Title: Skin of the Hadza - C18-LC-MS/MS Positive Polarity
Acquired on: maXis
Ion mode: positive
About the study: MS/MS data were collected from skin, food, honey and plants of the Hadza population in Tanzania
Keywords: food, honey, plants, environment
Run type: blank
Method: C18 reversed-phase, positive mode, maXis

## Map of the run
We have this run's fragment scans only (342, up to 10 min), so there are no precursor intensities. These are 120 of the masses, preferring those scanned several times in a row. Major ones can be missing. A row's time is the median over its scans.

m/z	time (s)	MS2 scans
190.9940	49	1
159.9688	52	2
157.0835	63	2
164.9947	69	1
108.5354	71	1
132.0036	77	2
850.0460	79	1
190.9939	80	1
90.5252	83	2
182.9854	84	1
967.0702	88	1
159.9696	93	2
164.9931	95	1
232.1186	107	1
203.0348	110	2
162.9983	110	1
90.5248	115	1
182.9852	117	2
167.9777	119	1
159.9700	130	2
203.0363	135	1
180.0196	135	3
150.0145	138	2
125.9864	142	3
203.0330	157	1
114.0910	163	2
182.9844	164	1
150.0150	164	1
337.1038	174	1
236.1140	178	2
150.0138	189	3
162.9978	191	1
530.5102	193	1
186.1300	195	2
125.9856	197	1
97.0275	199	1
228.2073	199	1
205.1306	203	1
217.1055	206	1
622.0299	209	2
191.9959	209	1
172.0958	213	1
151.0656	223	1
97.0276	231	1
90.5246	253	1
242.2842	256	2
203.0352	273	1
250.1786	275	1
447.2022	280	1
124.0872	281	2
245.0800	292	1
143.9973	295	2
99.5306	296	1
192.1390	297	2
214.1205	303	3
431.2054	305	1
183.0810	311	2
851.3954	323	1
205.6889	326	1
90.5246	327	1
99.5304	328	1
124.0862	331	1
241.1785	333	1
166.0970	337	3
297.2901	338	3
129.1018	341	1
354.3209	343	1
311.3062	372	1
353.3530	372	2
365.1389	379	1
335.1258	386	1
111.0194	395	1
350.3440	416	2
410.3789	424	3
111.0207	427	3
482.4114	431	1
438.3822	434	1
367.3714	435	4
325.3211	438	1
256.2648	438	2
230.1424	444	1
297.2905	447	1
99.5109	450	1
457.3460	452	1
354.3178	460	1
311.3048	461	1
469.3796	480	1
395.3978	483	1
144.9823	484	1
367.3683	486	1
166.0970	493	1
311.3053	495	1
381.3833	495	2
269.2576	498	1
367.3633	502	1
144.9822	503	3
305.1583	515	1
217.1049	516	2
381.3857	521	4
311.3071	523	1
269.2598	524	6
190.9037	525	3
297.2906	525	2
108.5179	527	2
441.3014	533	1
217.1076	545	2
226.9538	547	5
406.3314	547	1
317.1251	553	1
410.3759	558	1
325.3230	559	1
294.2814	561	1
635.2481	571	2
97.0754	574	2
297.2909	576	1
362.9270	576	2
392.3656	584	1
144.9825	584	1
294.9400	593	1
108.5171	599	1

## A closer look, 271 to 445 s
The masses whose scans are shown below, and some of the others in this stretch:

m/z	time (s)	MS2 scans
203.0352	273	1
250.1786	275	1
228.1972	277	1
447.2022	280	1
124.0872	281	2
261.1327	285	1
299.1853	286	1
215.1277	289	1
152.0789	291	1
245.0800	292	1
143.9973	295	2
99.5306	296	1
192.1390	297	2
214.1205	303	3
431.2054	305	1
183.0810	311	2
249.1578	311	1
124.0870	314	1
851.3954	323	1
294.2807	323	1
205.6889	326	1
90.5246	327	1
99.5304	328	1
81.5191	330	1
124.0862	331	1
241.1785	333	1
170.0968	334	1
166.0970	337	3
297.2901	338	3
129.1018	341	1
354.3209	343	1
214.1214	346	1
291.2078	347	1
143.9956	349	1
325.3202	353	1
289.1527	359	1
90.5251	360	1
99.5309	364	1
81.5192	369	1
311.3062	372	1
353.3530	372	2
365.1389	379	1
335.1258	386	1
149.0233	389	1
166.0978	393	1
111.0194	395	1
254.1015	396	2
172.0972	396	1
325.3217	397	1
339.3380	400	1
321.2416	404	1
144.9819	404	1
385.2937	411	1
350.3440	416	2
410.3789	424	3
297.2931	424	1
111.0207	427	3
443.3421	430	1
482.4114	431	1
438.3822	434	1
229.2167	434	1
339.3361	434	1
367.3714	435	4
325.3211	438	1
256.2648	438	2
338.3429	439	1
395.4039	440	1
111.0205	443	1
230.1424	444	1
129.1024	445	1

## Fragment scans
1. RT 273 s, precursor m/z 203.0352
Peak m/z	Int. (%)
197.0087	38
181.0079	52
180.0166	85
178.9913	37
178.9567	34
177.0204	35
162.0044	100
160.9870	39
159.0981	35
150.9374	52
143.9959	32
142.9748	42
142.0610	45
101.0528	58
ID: Losses from the precursor: C3H6 to 160.9870.

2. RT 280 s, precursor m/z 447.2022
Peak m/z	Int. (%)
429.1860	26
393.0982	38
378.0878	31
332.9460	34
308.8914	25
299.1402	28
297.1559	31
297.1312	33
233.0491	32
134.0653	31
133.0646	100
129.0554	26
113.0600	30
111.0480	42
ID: Assigned product ions: 297.1559 C12H25O8+, 133.0646 C9H9O+, 129.0554 C6H9O3+, 113.0600 C6H9O2+. Best ion formula, uncertain: C24H31O8+. Much of the strong signal is not assigned to this ion.

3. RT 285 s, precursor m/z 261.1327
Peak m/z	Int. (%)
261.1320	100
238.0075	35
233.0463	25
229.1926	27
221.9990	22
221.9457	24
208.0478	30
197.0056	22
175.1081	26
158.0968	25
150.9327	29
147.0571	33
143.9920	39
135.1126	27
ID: No annotation.

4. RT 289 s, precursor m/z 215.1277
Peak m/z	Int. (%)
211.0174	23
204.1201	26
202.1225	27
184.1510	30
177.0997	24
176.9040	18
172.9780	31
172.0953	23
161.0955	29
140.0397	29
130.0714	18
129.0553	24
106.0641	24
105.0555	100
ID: Losses from the precursor: 3 H2O to 161.0955.

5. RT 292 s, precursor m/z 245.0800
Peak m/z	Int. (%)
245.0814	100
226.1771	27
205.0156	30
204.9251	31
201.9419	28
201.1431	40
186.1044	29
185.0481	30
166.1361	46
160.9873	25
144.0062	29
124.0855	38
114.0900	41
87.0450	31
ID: Ion formula C12H14NaO4+; adduct and structure open. Another ion of the same compound would help confirm this. Much of the strong signal is not assigned to this ion.

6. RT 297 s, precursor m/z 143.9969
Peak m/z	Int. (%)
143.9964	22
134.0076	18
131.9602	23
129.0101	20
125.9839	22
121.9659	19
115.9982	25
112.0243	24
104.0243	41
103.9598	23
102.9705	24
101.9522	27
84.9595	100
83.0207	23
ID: Reads as inorganic or metal-containing ion. A better scan would help confirm this.

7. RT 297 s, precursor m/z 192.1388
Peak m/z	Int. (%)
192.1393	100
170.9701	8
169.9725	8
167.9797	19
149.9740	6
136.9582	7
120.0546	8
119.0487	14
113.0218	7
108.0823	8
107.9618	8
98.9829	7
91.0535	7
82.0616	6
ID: Assigned product ions: 119.0487 C8H7O+, 108.0823 C7H10N+, 91.0535 C7H7+. C12H18NO+; most likely C12H17NO as [M+H]+. No structure assigned.

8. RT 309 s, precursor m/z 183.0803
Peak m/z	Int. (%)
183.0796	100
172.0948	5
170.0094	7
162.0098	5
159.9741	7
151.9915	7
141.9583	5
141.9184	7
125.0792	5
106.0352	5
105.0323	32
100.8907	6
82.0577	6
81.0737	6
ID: Losses from the precursor: C6H6 to 105.0323. Best ion formula, uncertain: C13H11O+. A better scan would help confirm this.

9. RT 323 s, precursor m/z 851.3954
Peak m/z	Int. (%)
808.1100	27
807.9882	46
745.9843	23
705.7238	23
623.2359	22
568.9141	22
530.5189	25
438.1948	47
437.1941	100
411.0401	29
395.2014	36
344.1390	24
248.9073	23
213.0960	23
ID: Best ion formula, uncertain: C48H60NaO12+. A better scan would help confirm this. Much of the strong signal is not assigned to this ion.

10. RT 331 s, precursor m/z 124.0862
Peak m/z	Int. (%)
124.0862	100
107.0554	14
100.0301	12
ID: Best ion formula, uncertain: C6H10N3+. A better scan would help confirm this.

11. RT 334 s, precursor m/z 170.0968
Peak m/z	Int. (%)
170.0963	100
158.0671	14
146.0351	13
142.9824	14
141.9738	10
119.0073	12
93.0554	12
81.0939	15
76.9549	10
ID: Ion formula C12H12N+; adduct and structure open. A better scan would help confirm this.

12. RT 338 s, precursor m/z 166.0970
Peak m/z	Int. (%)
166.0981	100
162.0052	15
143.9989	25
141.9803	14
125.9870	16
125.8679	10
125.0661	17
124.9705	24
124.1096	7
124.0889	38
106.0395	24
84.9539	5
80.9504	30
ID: Ion formula C8H12N3O+; adduct and structure open. A better scan would help confirm this.

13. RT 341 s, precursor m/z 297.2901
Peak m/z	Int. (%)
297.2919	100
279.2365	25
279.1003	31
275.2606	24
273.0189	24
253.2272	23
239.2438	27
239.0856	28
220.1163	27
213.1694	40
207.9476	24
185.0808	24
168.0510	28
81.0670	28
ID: Best ion formula, uncertain: C18H37N2O+. A better scan would help confirm this. Much of the strong signal is not assigned to this ion.

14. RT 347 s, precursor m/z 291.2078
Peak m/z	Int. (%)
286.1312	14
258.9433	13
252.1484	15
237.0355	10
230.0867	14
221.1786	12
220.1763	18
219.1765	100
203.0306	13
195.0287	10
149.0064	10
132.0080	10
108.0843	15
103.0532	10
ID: Candidate ion formulas, none certain: C17H27N2O2+ 0.12.

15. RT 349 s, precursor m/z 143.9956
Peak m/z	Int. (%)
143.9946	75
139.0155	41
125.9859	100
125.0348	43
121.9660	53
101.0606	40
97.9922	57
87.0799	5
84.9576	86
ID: Reads as inorganic or metal-containing ion. A better scan would help confirm this.

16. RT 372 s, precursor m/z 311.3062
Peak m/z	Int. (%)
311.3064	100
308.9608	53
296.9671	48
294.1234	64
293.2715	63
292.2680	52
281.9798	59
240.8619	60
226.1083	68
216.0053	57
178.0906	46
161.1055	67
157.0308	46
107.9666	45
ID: Best ion formula, uncertain: C19H39N2O+. A better scan would help confirm this. Much of the strong signal is not assigned to this ion.

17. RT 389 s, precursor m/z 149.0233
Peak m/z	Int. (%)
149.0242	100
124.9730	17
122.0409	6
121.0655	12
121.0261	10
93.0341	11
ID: Ion formula C8H5O3+; adduct and structure open.

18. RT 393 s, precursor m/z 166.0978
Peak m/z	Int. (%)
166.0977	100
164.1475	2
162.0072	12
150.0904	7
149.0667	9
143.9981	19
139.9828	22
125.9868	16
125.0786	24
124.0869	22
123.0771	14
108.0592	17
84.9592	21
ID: Losses from the precursor: C2H2O to 124.0869. Ion formula C8H12N3O+; adduct and structure open. A better scan would help confirm this.

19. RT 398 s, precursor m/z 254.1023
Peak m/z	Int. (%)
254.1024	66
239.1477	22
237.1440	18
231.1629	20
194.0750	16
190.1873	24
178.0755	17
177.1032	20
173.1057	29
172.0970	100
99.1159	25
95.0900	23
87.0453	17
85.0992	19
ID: No confident match or formula.

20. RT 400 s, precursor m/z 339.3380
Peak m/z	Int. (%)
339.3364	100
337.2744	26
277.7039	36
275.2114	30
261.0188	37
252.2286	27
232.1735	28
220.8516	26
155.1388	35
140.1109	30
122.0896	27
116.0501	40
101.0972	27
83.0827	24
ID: Best ion formula, uncertain: C21H43N2O+. Much of the strong signal is not assigned to this ion.

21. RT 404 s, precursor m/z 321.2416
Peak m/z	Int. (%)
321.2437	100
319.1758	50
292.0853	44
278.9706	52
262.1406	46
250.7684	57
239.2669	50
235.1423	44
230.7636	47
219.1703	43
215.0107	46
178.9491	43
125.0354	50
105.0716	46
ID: Ion formula C18H34NaO3+; adduct and structure open. Another ion of the same compound would help confirm this. Much of the strong signal is not assigned to this ion.

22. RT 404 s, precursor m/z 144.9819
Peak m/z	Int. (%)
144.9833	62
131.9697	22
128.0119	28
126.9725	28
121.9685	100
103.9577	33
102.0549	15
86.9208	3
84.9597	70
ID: Probably not a sample metabolite as such: iron adduct ion, FeC3H7NO2+. A better scan would help confirm this.

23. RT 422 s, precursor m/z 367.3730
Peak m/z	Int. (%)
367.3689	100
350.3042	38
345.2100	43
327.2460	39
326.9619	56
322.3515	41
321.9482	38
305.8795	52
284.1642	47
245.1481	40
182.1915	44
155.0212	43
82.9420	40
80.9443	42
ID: Losses from the precursor: CH3NO to 322.3515. Best ion formula, uncertain: C23H47N2O+. A better scan would help confirm this. Much of the strong signal is not assigned to this ion.

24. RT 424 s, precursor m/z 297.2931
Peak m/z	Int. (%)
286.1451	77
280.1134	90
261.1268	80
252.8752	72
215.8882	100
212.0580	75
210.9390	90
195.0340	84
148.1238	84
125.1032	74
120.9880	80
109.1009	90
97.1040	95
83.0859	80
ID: Unknown.

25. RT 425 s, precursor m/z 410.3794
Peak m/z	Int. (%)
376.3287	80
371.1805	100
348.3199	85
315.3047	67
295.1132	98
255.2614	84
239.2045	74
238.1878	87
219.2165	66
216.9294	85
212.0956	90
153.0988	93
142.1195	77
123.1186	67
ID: No confident match or formula.

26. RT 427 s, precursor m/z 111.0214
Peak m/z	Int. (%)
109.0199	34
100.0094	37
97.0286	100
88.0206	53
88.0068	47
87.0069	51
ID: Best ion formula, uncertain: C2H8O3P+. A better scan would help confirm this. Much of the strong signal is not assigned to this ion.

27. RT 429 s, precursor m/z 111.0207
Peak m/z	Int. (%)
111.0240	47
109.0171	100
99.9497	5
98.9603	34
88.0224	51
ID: Best ion formula, uncertain: C2H8O3P+.

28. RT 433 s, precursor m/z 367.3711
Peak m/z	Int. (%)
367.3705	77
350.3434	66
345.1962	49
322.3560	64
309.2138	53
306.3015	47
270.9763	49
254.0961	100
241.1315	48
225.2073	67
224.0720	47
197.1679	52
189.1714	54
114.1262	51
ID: Losses from the precursor: NH3 to 350.3434. Best ion formula, uncertain: C23H47N2O+. A better scan would help confirm this. Much of the strong signal is not assigned to this ion.

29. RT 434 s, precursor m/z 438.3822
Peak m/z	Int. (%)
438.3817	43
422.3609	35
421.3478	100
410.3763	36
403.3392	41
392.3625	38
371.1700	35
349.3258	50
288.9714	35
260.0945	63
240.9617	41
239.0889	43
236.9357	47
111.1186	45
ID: Ion formula C23H52NO6+; adduct and structure open. A better scan would help confirm this. Much of the strong signal is not assigned to this ion.

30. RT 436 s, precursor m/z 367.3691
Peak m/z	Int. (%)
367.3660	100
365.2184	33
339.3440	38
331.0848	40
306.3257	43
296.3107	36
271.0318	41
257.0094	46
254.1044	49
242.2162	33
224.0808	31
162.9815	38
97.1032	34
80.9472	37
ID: Best ion formula, uncertain: C23H47N2O+. A better scan would help confirm this. Much of the strong signal is not assigned to this ion.

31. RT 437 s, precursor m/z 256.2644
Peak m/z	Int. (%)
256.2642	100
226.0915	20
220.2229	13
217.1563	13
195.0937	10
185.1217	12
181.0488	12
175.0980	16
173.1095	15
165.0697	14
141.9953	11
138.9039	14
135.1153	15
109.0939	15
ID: Best ion formula, uncertain: C16H34NO+. Much of the strong signal is not assigned to this ion.

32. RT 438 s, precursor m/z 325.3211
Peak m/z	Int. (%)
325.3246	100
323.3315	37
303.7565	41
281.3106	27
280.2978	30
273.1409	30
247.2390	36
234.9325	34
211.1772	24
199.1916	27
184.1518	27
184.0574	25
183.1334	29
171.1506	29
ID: Losses from the precursor: CH3NO to 280.2978.

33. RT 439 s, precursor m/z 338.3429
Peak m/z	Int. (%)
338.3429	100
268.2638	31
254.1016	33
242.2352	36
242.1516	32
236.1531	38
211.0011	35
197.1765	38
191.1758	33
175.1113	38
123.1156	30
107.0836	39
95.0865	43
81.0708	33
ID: Fragments: 268.2638 C17H34NO+, 95.0865 C7H11+, 81.0708 C6H9+. Best ion formula, uncertain: C22H44NO+.

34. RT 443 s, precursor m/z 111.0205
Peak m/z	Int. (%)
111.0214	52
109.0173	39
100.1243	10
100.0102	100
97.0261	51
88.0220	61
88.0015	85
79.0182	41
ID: Best ion formula, uncertain: C2H8O3P+. A better scan would help confirm this. Much of the strong signal is not assigned to this ion.

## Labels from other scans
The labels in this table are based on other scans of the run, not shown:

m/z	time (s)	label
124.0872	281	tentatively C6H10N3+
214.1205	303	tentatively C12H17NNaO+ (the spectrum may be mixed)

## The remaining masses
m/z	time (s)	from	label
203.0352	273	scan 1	unassigned
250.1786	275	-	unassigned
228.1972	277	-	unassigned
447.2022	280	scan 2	tentatively C24H31O8+ (the spectrum may be mixed)
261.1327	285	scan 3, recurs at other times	unassigned (perhaps background, or a peak's tail)
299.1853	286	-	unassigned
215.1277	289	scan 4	unassigned
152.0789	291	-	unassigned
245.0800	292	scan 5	probably C12H14NaO4+ (the spectrum may be mixed)
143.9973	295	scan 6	probably an inorganic or metal-containing ion
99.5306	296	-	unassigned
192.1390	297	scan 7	probably C12H17NO [M+H]+
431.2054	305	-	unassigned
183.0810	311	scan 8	tentatively C13H11O+
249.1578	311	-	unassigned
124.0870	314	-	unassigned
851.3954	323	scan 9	tentatively C48H60NaO12+ (the spectrum may be mixed)
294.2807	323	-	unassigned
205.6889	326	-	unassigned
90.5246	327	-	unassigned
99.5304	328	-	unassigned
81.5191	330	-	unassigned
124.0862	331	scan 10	tentatively C6H10N3+
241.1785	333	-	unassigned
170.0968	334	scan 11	probably C12H12N+
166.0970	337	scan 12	probably C8H12N3O+
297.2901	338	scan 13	tentatively C18H37N2O+ (the spectrum may be mixed)
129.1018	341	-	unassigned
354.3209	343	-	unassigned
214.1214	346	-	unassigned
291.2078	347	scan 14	unassigned
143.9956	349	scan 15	probably an inorganic or metal-containing ion
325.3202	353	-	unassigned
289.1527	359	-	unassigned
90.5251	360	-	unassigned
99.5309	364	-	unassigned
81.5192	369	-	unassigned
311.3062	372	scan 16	tentatively C19H39N2O+ (the spectrum may be mixed)
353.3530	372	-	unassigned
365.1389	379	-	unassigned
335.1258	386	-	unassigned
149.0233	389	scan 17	probably C8H5O3+
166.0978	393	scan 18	probably C8H12N3O+
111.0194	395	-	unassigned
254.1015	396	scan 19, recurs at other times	unassigned (perhaps background, or a peak's tail)
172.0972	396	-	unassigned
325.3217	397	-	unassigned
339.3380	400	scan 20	tentatively C21H43N2O+ (the spectrum may be mixed)
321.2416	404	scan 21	probably C18H34NaO3+ (the spectrum may be mixed)
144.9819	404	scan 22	probably an iron adduct ion
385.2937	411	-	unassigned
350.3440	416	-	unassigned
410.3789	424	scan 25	unassigned
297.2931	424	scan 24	unassigned
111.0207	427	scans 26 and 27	tentatively C2H8O3P+ (the spectrum may be mixed)
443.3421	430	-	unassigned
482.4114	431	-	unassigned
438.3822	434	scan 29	probably C23H52NO6+ (the spectrum may be mixed)
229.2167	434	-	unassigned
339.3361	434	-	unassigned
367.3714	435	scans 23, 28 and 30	tentatively C23H47N2O+ (the spectrum may be mixed)
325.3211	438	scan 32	unassigned
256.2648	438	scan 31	tentatively C16H34NO+ (the spectrum may be mixed)
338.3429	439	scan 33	tentatively C22H44NO+
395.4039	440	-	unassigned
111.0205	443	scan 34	tentatively C2H8O3P+ (the spectrum may be mixed)
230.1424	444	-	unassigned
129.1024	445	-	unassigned